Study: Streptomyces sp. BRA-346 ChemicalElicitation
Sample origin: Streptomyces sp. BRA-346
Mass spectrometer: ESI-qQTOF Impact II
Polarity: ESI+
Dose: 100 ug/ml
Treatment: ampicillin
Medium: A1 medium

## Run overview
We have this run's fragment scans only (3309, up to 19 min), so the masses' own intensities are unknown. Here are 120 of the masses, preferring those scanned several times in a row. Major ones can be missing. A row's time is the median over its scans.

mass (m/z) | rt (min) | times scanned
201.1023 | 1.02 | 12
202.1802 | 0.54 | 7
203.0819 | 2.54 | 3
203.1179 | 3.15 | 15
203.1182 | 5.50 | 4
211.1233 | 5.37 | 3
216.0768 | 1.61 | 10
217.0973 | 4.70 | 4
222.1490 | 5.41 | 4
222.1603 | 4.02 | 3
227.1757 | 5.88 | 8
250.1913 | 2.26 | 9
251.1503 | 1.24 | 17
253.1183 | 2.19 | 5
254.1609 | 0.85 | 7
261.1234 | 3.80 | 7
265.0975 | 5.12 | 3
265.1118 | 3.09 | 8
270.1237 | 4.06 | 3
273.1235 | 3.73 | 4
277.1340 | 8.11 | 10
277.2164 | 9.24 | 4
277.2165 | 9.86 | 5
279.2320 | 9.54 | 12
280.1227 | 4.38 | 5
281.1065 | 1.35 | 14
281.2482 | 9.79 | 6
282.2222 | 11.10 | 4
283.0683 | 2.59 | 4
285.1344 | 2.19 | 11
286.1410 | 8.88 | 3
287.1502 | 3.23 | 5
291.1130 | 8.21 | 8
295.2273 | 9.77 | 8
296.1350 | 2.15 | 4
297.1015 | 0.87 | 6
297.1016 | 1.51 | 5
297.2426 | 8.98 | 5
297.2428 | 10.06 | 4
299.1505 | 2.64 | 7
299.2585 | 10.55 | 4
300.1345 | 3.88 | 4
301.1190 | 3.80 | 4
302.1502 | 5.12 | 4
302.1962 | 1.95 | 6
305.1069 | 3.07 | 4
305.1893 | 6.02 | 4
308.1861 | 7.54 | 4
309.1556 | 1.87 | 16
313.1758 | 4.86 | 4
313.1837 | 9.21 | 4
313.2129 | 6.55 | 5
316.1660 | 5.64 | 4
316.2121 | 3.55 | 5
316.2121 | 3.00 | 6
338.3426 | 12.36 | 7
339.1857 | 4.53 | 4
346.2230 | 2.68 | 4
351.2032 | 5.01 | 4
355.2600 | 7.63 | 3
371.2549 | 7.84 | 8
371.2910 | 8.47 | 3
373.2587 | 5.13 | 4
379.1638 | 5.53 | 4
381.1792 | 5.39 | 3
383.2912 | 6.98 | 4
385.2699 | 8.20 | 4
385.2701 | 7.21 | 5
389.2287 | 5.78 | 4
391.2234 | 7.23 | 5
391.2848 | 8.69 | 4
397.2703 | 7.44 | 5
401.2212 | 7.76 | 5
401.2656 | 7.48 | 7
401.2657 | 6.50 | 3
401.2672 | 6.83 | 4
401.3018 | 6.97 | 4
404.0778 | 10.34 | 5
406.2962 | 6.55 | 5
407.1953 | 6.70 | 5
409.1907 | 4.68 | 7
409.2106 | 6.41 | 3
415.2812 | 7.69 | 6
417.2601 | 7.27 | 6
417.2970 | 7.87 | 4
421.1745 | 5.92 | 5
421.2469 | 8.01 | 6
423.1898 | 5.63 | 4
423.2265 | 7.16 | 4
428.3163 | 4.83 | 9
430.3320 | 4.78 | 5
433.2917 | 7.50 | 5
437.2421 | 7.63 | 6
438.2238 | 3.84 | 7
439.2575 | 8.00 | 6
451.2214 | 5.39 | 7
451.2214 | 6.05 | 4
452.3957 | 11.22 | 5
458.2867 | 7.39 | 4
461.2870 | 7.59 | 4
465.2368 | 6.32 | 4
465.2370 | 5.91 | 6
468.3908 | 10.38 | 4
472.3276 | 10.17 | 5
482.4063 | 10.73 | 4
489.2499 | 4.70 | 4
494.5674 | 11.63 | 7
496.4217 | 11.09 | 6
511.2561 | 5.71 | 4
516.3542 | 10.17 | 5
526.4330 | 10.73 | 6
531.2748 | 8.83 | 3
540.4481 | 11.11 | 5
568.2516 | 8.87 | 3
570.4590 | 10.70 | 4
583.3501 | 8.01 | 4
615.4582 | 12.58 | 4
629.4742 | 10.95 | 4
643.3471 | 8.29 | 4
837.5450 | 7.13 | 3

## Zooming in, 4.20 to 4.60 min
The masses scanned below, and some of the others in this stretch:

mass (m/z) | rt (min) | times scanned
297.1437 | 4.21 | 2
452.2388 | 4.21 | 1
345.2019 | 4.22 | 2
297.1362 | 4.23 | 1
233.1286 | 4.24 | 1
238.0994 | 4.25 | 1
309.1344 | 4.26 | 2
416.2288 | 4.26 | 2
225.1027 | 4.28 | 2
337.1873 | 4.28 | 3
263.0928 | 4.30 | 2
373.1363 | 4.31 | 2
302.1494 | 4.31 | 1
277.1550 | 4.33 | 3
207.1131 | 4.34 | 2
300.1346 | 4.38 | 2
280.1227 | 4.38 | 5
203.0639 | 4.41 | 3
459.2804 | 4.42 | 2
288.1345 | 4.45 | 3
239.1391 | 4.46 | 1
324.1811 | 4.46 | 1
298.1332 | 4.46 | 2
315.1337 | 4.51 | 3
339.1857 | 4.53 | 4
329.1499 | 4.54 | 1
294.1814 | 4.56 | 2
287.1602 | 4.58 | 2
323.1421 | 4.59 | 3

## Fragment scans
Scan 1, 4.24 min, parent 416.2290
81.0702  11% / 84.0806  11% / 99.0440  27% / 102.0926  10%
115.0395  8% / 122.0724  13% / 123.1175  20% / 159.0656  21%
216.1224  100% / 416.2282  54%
Ion C20H34NO8+, likely [M+H]+ of C20H33NO8; structure open.
Peak assignments:
  m/z 81.0702 C6H9+
  m/z 84.0806 C5H10N+
  m/z 99.0440 C5H7O2+
  m/z 102.0926 C5H12NO+
  m/z 115.0395 C5H7O3+
  m/z 122.0724 C8H10O+•
  m/z 123.1175 C9H15+
  m/z 159.0656 C7H11O4+
  m/z 416.2282 C20H34NO8+ (precursor)
Structure candidates for C20H33NO8 [M+H]+, most likely first:
  COC(=O)CCC(=O)OCCN1C(C)(C)CC(OC(=O)CCC(=O)O)CC1(C)C (in silico) (0.13)
  other (0.87)

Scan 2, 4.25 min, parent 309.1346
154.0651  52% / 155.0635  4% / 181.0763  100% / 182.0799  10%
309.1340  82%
Ranked ion formulas (unconfirmed): C17H17N4O2+, score 0.69. If right, neutral C17H16N4O2, [M+H]+. If C17H17N4O2+: fragments: 181.0763 C12H9N2+, 154.0651 C11H8N+. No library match.

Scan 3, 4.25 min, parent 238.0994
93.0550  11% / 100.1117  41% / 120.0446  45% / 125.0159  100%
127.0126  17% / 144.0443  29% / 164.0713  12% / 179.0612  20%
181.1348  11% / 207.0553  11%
Tentatively Ketamine, CNC1(c2ccccc2Cl)CCCCC1=O (C13H16ClNO, [M+H]+). Likely class: Benzene and substituted derivatives.
Peak assignments:
  m/z 100.1117 C6H14N+
  m/z 120.0446 C7H6NO+
  m/z 125.0159 C7H6Cl+
Structure candidates for C13H16ClNO [M+H]+, most likely first:
  Ketamine, CNC1(c2ccccc2Cl)CCCCC1=O (0.64)
  other (0.36)

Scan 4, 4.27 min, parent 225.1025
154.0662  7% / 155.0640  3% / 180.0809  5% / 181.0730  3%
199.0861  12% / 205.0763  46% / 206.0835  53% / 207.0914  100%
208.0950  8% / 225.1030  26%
Tentative composition C14H13N2O+. This ion alone may not settle the call.

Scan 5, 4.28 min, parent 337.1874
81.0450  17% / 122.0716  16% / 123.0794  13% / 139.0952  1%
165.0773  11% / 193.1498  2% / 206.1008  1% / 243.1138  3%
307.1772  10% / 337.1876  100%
Losses from the precursor: CH2O to 307.1772. Low-mass fragments fit 122.0716 C6H8N3+, 81.0450 C4H5N2+. Ranked ion formulas (unconfirmed): C16H25N4O4+, score 0.41. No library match.

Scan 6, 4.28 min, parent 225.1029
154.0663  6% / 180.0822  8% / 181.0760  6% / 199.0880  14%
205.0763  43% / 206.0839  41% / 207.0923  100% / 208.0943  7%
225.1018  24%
Composition C14H13N2O+; not identified further.
Peak assignments:
  m/z 154.0663 C11H8N+ (C3H5NO lost)
  m/z 180.0822 C13H10N+ (CH3NO lost)
  m/z 181.0760 C12H9N2+ (C2H4O lost)
  m/z 199.0880 C12H11N2O+ (C2H2 lost)
  m/z 206.0839 C14H10N2+•
  m/z 207.0923 C14H11N2+ (H2O lost)
  m/z 225.1018 C14H13N2O+ (precursor)

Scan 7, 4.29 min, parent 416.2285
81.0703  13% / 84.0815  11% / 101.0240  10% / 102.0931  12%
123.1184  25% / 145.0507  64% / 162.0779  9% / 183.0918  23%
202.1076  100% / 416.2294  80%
Ion C20H34NO8+, likely [M+H]+ of C20H33NO8; structure open.
Peak assignments:
  m/z 81.0703 C6H9+
  m/z 84.0815 C5H10N+
  m/z 101.0240 C4H5O3+
  m/z 145.0507 C6H9O4+
  m/z 202.1076 C9H16NO4+
  m/z 416.2294 C20H34NO8+ (precursor)
Structure candidates for C20H33NO8 [M+H]+, most likely first:
  COC(=O)CCC(=O)OC1CC(C)(C)N(CCOC(=O)CCC(=O)O)C(C)(C)C1 (in silico) (0.21)
  other (0.79)

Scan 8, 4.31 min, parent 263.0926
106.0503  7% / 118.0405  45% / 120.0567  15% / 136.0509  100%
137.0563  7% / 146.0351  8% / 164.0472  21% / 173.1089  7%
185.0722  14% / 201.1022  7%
Ion C15H11N4O+, likely [M+H]+ of C15H10N4O; structure open.
Peak assignments:
  m/z 118.0405 C6H4N3+
  m/z 120.0567 C6H6N3+
  m/z 136.0509 C6H6N3O+
  m/z 146.0351 C7H4N3O+
  m/z 185.0722 C11H9N2O+ (C4H2N2 lost)

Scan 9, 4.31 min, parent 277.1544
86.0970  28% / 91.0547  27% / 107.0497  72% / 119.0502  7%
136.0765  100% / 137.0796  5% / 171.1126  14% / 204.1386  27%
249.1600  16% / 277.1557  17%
[M+H]+ of Cyclo(Tyr-Leu) (C15H20N2O3); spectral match. CC(C)CC1NC(=O)C(Cc2ccc(O)cc2)NC1=O A positional isomer or stereoisomer could give the same spectrum.
Peak assignments:
  m/z 86.0970 C5H12N+
  m/z 91.0547 C7H7+
  m/z 107.0497 C7H7O+
  m/z 119.0502 C8H7O+
  m/z 136.0765 C8H10NO+
  m/z 171.1126 C8H15N2O2+
  m/z 204.1386 C13H18NO+ (C2H3NO2 lost)
  m/z 249.1600 C14H21N2O2+ (CO lost)
  m/z 277.1557 C15H21N2O3+ (precursor)

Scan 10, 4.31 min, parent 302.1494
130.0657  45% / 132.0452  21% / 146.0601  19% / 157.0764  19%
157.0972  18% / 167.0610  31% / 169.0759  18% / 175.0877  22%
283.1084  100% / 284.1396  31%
Composition C16H20N3O3+; not identified further.
Peak assignments:
  m/z 130.0657 C9H8N+
  m/z 132.0452 C8H6NO+
  m/z 146.0601 C9H8NO+
  m/z 157.0764 C10H9N2+
  m/z 157.0972 C7H13N2O2+
  m/z 167.0610 C11H7N2+
  m/z 169.0759 C11H9N2+
  m/z 175.0877 C10H11N2O+
  m/z 284.1396 C16H18N3O2+ (H2O lost)

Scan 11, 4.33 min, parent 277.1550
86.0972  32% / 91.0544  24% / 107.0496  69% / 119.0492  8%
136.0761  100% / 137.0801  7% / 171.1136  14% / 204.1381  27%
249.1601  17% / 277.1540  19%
C15H20N2O3, seen as [M+H]+. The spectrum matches Cyclo(Tyr-Leu), CC(C)CC1NC(=O)C(Cc2ccc(O)cc2)NC1=O (MSI level 2). Isomers are not excluded.
Peak assignments:
  m/z 86.0972 C5H12N+
  m/z 91.0544 C7H7+
  m/z 107.0496 C7H7O+
  m/z 119.0492 C8H7O+
  m/z 136.0761 C8H10NO+
  m/z 171.1136 C8H15N2O2+
  m/z 204.1381 C13H18NO+ (C2H3NO2 lost)
  m/z 249.1601 C14H21N2O2+ (CO lost)
  m/z 277.1540 C15H21N2O3+ (precursor)

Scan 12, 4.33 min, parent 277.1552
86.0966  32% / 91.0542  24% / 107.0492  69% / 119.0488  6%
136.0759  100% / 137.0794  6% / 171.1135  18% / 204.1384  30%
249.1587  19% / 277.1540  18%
Putatively Cyclo(Tyr-Leu) (C15H20N2O3, [M+H]+): c1cc(CC2NC(=O)C(CC(C)C)NC2=O)ccc1O No standard was run, so an isomer is possible.
Peak assignments:
  m/z 86.0966 C5H12N+
  m/z 91.0542 C7H7+
  m/z 107.0492 C7H7O+
  m/z 119.0488 C8H7O+
  m/z 136.0759 C8H10NO+
  m/z 171.1135 C8H15N2O2+
  m/z 204.1384 C13H18NO+ (C2H3NO2 lost)
  m/z 277.1540 C15H21N2O3+ (precursor)

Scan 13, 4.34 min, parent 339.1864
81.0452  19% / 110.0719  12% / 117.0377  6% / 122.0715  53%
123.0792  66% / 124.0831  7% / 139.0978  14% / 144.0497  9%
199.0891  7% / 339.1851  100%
Low-mass fragments fit 139.0978 C6H11N4+, 122.0715 C6H8N3+, 81.0452 C4H5N2+. Formula: undetermined. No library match.

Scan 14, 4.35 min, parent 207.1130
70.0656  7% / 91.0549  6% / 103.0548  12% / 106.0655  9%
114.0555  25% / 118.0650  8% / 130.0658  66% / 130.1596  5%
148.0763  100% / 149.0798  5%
Ion C11H15N2O2+, likely [M+H]+ of C11H14N2O2; structure open.
Peak assignments:
  m/z 70.0656 C4H8N+
  m/z 91.0549 C7H7+
  m/z 103.0548 C8H7+
  m/z 106.0655 C7H8N+
  m/z 114.0555 C5H8NO2+ (C6H7N lost)
  m/z 118.0650 C8H8N+ (C3H7NO2 lost)
  m/z 130.0658 C9H8N+ (C2H7NO2 lost)
  m/z 148.0763 C9H10NO+ (C2H5NO lost)
Structure candidates for C11H14N2O2 [M+H]+, most likely first:
  N-Acetylkynuramine, CC(=O)NCCC(=O)c1ccccc1N (0.45)
  other (0.55)

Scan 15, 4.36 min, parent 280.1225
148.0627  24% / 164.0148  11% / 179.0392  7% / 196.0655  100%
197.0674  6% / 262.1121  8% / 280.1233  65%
Ion C12H18N5OS+, likely [M+H]+ of C12H17N5OS; structure open. Likely class: Imidazopyrimidines.
Peak assignments:
  m/z 148.0627 C6H6N5+
  m/z 179.0392 C7H7N4S+
  m/z 196.0655 C7H10N5S+ (C5H8O lost)
  m/z 262.1121 C12H16N5S+ (H2O lost)
  m/z 280.1233 C12H18N5OS+ (precursor)

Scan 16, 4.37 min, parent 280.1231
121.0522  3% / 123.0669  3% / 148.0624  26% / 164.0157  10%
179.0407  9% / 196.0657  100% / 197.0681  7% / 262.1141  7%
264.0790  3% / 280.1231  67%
Ion C12H18N5OS+, likely [M+H]+ of C12H17N5OS; structure open. Likely class: Imidazopyrimidines.
Peak assignments:
  m/z 148.0624 C6H6N5+
  m/z 196.0657 C7H10N5S+ (C5H8O lost)
  m/z 262.1141 C12H16N5S+ (H2O lost)
  m/z 280.1231 C12H18N5OS+ (precursor)

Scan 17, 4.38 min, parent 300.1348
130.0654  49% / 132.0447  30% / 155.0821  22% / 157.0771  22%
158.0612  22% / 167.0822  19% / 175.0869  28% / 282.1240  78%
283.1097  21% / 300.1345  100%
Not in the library, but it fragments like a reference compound (CC(C)CC1NC(=O)C2CC3(O)c4ccccc4NC3N2C1=O) offset by -16.0313 = -CH4. So [M+H]+ of C16H17N3O3. The formula is firmer than the structure.
Peak assignments:
  m/z 130.0654 C9H8N+
  m/z 132.0447 C8H6NO+
  m/z 155.0821 C7H11N2O2+
  m/z 157.0771 C10H9N2+
  m/z 158.0612 C10H8NO+
  m/z 167.0822 C8H11N2O2+
  m/z 175.0869 C10H11N2O+
  m/z 282.1240 C16H16N3O2+ (H2O lost)
  m/z 300.1345 C16H18N3O3+ (precursor)

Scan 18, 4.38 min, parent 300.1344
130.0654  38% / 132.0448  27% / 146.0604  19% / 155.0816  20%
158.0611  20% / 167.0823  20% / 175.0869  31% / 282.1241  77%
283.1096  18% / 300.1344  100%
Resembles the [M+H]+ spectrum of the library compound (CC(C)CC1NC(=O)C2CC3(O)c4ccccc4NC3N2C1=O, m/z 316.1656); the precursor differs by -CH4. So [M+H]+ of C16H17N3O3. The formula is firmer than the structure.
Peak assignments:
  m/z 130.0654 C9H8N+
  m/z 132.0448 C8H6NO+
  m/z 146.0604 C9H8NO+
  m/z 155.0816 C7H11N2O2+
  m/z 158.0611 C10H8NO+
  m/z 167.0823 C8H11N2O2+
  m/z 175.0869 C10H11N2O+
  m/z 282.1241 C16H16N3O2+ (H2O lost)
  m/z 300.1344 C16H18N3O3+ (precursor)

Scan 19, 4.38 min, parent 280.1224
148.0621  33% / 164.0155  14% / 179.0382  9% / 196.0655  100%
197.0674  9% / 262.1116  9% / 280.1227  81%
Ion C12H18N5OS+, likely [M+H]+ of C12H17N5OS; structure open. Likely class: Imidazopyrimidines.
Peak assignments:
  m/z 148.0621 C6H6N5+
  m/z 164.0155 C6H4N4S+•
  m/z 196.0655 C7H10N5S+ (C5H8O lost)
  m/z 280.1227 C12H18N5OS+ (precursor)

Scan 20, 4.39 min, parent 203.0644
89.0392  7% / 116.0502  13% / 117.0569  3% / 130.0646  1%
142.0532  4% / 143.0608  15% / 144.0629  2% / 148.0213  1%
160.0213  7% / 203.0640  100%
Ion C11H11N2S+, likely [M+H]+ of C11H10N2S; structure open. Likely class: Indoles and derivatives.
Peak assignments:
  m/z 89.0392 C7H5+
  m/z 116.0502 C8H6N+ (C3H5NS lost)
  m/z 117.0569 C8H7N+•
  m/z 142.0532 C9H6N2+•
  m/z 143.0608 C9H7N2+ (C2H4S lost)
  m/z 148.0213 C8H6NS+ (C3H5N lost)
  m/z 160.0213 C9H6NS+ (C2H5N lost)
  m/z 203.0640 C11H11N2S+ (precursor)
Structure candidates for C11H10N2S [M+H]+, most likely first:
  2-(1H-indol-3-yl)-4,5-dihydro-1,3-thiazole, c1ccc2c(C3=NCCS3)c[nH]c2c1 (in silico) (0.13)
  2-(1H-indol-2-yl)-4,5-dihydro-1,3-thiazole, c1ccc2[nH]c(C3=NCCS3)cc2c1 (0.05)
  other (0.82)

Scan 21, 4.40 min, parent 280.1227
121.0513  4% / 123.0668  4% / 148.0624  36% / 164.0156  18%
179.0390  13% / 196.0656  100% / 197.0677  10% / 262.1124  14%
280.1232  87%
Ion C12H18N5OS+, likely [M+H]+ of C12H17N5OS; structure open. Likely class: Imidazopyrimidines.
Peak assignments:
  m/z 121.0513 C5H5N4+
  m/z 123.0668 C5H7N4+
  m/z 148.0624 C6H6N5+
  m/z 164.0156 C6H4N4S+•
  m/z 179.0390 C7H7N4S+
  m/z 196.0656 C7H10N5S+ (C5H8O lost)
  m/z 262.1124 C12H16N5S+ (H2O lost)
  m/z 280.1232 C12H18N5OS+ (precursor)

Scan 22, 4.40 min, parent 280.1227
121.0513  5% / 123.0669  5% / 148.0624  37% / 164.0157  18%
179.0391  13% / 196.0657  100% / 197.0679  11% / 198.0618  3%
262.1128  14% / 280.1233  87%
Ion C12H18N5OS+, likely [M+H]+ of C12H17N5OS; structure open.
Peak assignments:
  m/z 121.0513 C5H5N4+
  m/z 123.0669 C5H7N4+
  m/z 148.0624 C6H6N5+
  m/z 164.0157 C6H4N4S+•
  m/z 179.0391 C7H7N4S+
  m/z 196.0657 C7H10N5S+ (C5H8O lost)
  m/z 262.1128 C12H16N5S+ (H2O lost)
  m/z 280.1233 C12H18N5OS+ (precursor)

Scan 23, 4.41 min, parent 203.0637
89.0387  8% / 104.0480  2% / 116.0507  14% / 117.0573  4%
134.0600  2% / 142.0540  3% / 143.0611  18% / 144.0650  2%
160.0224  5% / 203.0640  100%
Ion C11H11N2S+, likely [M+H]+ of C11H10N2S; structure open.
Peak assignments:
  m/z 89.0387 C7H5+
  m/z 116.0507 C8H6N+ (C3H5NS lost)
  m/z 117.0573 C8H7N+•
  m/z 142.0540 C9H6N2+•
  m/z 143.0611 C9H7N2+ (C2H4S lost)
  m/z 160.0224 C9H6NS+ (C2H5N lost)
  m/z 203.0640 C11H11N2S+ (precursor)
Structure candidates for C11H10N2S [M+H]+, most likely first:
  2-(1H-indol-3-yl)-4,5-dihydro-1,3-thiazole, c1ccc2c(C3=NCCS3)c[nH]c2c1 (in silico) (0.13)
  2-(1H-indol-2-yl)-4,5-dihydro-1,3-thiazole, c1ccc2[nH]c(C3=NCCS3)cc2c1 (0.05)
  other (0.82)

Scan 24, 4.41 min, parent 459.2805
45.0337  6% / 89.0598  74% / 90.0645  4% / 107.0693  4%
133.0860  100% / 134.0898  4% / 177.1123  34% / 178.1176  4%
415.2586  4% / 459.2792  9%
[M+H]+ of C20H42O11. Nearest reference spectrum decaethylene glycol, OCCOCCOCCOCCOCCOCCOCCOCCOCCOCCO; the fit is partial, so an isomer is as likely.
Peak assignments:
  m/z 89.0598 C4H9O2+
  m/z 133.0860 C6H13O3+
  m/z 177.1123 C8H17O4+
  m/z 459.2792 C20H43O11+ (precursor)

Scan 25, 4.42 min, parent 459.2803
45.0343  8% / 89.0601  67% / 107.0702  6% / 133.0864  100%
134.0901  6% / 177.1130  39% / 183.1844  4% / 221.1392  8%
Formula C20H42O11, ion [M+H]+. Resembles decaethylene glycol (OCCOCCOCCOCCOCCOCCOCCOCCOCCOCCO) but not peak for peak; possibly an isomer.
Peak assignments:
  m/z 89.0601 C4H9O2+
  m/z 107.0702 C4H11O3+
  m/z 133.0864 C6H13O3+
  m/z 177.1130 C8H17O4+
  m/z 221.1392 C10H21O5+

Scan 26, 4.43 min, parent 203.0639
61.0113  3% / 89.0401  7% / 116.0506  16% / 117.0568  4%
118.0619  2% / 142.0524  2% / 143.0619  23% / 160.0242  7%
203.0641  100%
Ion C11H11N2S+, likely [M+H]+ of C11H10N2S; structure open. Likely class: Indoles and derivatives.
Peak assignments:
  m/z 61.0113 C2H5S+
  m/z 116.0506 C8H6N+ (C3H5NS lost)
  m/z 142.0524 C9H6N2+•
  m/z 143.0619 C9H7N2+ (C2H4S lost)
  m/z 203.0641 C11H11N2S+ (precursor)
Structure candidates for C11H10N2S [M+H]+, most likely first:
  2-(1H-indol-3-yl)-4,5-dihydro-1,3-thiazole, c1ccc2c(C3=NCCS3)c[nH]c2c1 (in silico) (0.13)
  2-(1H-indol-2-yl)-4,5-dihydro-1,3-thiazole, c1ccc2[nH]c(C3=NCCS3)cc2c1 (0.05)
  other (0.82)

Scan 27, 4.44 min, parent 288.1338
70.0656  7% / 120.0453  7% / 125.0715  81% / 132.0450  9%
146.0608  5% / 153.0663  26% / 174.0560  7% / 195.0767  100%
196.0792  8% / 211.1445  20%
Composition C15H18N3O3+; not identified further.
Peak assignments:
  m/z 70.0656 C4H8N+
  m/z 120.0453 C7H6NO+
  m/z 125.0715 C6H9N2O+
  m/z 132.0450 C8H6NO+
  m/z 146.0608 C9H8NO+
  m/z 153.0663 C7H9N2O2+
  m/z 174.0560 C10H8NO2+
  m/z 195.0767 C9H11N2O3+ (C6H7N lost)

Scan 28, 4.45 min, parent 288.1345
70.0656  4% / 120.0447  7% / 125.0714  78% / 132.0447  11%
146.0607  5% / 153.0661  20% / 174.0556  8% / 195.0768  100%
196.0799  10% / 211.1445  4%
Composition C15H18N3O3+; not identified further.
Peak assignments:
  m/z 70.0656 C4H8N+
  m/z 120.0447 C7H6NO+
  m/z 125.0714 C6H9N2O+
  m/z 132.0447 C8H6NO+
  m/z 146.0607 C9H8NO+
  m/z 153.0661 C7H9N2O2+
  m/z 174.0556 C10H8NO2+
  m/z 195.0768 C9H11N2O3+ (C6H7N lost)

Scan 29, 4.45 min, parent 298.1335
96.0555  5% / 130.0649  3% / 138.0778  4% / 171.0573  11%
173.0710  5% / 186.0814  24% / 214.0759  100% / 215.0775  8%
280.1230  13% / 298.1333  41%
Tentative composition C12H20N5O2S+. This ion alone may not settle the call.
Peak assignments:
  m/z 96.0555 C4H6N3+
  m/z 138.0778 C5H8N5+
  m/z 171.0573 C5H9N5S+•
  m/z 173.0710 C10H9N2O+
  m/z 186.0814 C6H12N5S+
  m/z 214.0759 C7H12N5OS+ (C5H8O lost)
  m/z 280.1230 C12H18N5OS+ (H2O lost)
  m/z 298.1333 C12H20N5O2S+ (precursor)

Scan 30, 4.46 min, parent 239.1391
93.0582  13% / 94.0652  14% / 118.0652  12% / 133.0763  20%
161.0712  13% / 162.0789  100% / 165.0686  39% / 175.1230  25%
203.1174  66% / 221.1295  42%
Composition C12H19N2O3+; not identified further.
Peak assignments:
  m/z 93.0582 C6H7N+•
  m/z 94.0652 C6H8N+
  m/z 118.0652 C8H8N+
  m/z 133.0763 C8H9N2+
  m/z 161.0712 C9H9N2O+
  m/z 162.0789 C9H10N2O+•
  m/z 175.1230 C11H15N2+ (CH2O2 + H2O lost)
  m/z 221.1295 C12H17N2O2+ (H2O lost)

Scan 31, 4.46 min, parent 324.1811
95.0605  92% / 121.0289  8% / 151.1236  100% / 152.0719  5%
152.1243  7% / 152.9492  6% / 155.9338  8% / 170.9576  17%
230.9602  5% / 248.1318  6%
Low-mass fragments fit 152.0719 C8H10NO2+, 151.1236 C9H15N2+, 95.0605 C5H7N2+. Formula: undetermined. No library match.

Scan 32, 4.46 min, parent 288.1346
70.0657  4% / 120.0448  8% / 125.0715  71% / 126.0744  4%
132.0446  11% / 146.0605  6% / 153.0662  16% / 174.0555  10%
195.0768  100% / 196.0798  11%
Composition C15H18N3O3+; not identified further.
Peak assignments:
  m/z 70.0657 C4H8N+
  m/z 120.0448 C7H6NO+
  m/z 125.0715 C6H9N2O+
  m/z 132.0446 C8H6NO+
  m/z 146.0605 C9H8NO+
  m/z 153.0662 C7H9N2O2+
  m/z 174.0555 C10H8NO2+
  m/z 195.0768 C9H11N2O3+ (C6H7N lost)

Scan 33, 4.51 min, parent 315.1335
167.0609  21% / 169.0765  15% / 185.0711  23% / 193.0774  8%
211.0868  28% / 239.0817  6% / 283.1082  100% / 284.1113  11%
Ion C17H19N2O4+, likely [M+H]+ of C17H18N2O4; structure open. Likely class: Harmala alkaloids.
Peak assignments:
  m/z 167.0609 C11H7N2+
  m/z 169.0765 C11H9N2+
  m/z 185.0711 C11H9N2O+
  m/z 193.0774 C13H9N2+
  m/z 211.0868 C13H11N2O+
  m/z 239.0817 C14H11N2O2+ (C3H8O2 lost)
  m/z 283.1082 C16H15N2O3+ (CH4O lost)
Structure candidates for C17H18N2O4 [M+H]+, most likely first:
  COC(CC(=O)c1nccc2c1[nH]c1ccccc12)C(O)CO (in silico) (0.18)
  other (0.82)

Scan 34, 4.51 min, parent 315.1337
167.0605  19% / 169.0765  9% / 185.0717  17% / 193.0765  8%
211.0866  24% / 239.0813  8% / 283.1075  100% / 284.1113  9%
Ion C17H19N2O4+, likely [M+H]+ of C17H18N2O4; structure open. Likely class: Harmala alkaloids.
Peak assignments:
  m/z 167.0605 C11H7N2+
  m/z 169.0765 C11H9N2+
  m/z 185.0717 C11H9N2O+
  m/z 193.0765 C13H9N2+
  m/z 211.0866 C13H11N2O+
  m/z 239.0813 C14H11N2O2+ (C3H8O2 lost)
  m/z 283.1075 C16H15N2O3+ (CH4O lost)
Structure candidates for C17H18N2O4 [M+H]+, most likely first:
  COC(CC(=O)c1nccc2c1[nH]c1ccccc12)C(O)CO (in silico) (0.18)
  other (0.82)

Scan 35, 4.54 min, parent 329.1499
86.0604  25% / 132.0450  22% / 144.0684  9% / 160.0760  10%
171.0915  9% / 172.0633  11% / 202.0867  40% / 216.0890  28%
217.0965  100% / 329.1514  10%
Ion C18H21N2O4+, likely [M+H]+ of C18H20N2O4; structure open.

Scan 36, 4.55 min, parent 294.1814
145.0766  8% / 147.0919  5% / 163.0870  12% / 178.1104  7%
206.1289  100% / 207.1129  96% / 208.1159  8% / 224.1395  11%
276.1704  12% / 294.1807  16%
Tentative composition C15H24N3O3+.
Peak assignments:
  m/z 145.0766 C9H9N2+
  m/z 147.0919 C9H11N2+
  m/z 163.0870 C9H11N2O+
  m/z 206.1289 C11H16N3O+ (C4H8O2 lost)
  m/z 207.1129 C11H15N2O2+ (C4H9NO lost)
  m/z 224.1395 C11H18N3O2+ (C4H6O lost)
  m/z 276.1704 C15H22N3O2+ (H2O lost)
  m/z 294.1807 C15H24N3O3+ (precursor)

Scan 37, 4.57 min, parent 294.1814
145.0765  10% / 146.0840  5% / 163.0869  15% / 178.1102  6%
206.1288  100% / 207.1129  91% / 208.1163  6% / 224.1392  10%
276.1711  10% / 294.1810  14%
Tentative composition C15H24N3O3+.
Peak assignments:
  m/z 145.0765 C9H9N2+
  m/z 163.0869 C9H11N2O+
  m/z 206.1288 C11H16N3O+ (C4H8O2 lost)
  m/z 207.1129 C11H15N2O2+ (C4H9NO lost)
  m/z 224.1392 C11H18N3O2+ (C4H6O lost)
  m/z 276.1711 C15H22N3O2+ (H2O lost)
  m/z 294.1810 C15H24N3O3+ (precursor)

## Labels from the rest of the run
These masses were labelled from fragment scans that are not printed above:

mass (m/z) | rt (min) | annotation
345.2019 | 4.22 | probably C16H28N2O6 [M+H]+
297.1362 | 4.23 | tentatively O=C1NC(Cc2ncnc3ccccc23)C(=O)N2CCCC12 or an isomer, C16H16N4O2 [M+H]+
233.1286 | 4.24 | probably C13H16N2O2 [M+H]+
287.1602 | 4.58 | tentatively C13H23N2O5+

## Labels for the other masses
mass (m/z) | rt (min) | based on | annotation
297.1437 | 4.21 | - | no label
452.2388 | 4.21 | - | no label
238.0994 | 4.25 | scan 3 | tentatively Ketamine, C13H16ClNO [M+H]+
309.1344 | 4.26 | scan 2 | no label
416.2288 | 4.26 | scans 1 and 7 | probably C20H33NO8 [M+H]+
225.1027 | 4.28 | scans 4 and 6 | tentatively C14H13N2O+
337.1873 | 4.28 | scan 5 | no label
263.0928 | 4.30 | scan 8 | probably C15H10N4O [M+H]+
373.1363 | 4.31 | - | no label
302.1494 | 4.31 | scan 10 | C16H20N3O3+
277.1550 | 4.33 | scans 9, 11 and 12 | putatively Cyclo(Tyr-Leu) or an isomer, C15H20N2O3 [M+H]+
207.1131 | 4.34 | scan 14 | probably C11H14N2O2 [M+H]+
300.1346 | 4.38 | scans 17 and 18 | probably C16H17N3O3 [M+H]+
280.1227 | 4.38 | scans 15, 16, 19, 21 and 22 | probably C12H17N5OS [M+H]+
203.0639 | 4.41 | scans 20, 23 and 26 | probably C11H10N2S [M+H]+
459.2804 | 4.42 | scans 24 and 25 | tentatively decaethylene glycol or an isomer, C20H42O11 [M+H]+, usually a lab contaminant
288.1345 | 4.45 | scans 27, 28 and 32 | C15H18N3O3+
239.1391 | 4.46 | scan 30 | C12H19N2O3+
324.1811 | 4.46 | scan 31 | no label
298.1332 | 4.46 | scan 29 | tentatively C12H20N5O2S+
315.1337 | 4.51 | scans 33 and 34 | probably C17H18N2O4 [M+H]+
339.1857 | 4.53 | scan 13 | no label
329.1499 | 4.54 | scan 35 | probably C18H20N2O4 [M+H]+
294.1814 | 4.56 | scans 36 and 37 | tentatively C15H24N3O3+
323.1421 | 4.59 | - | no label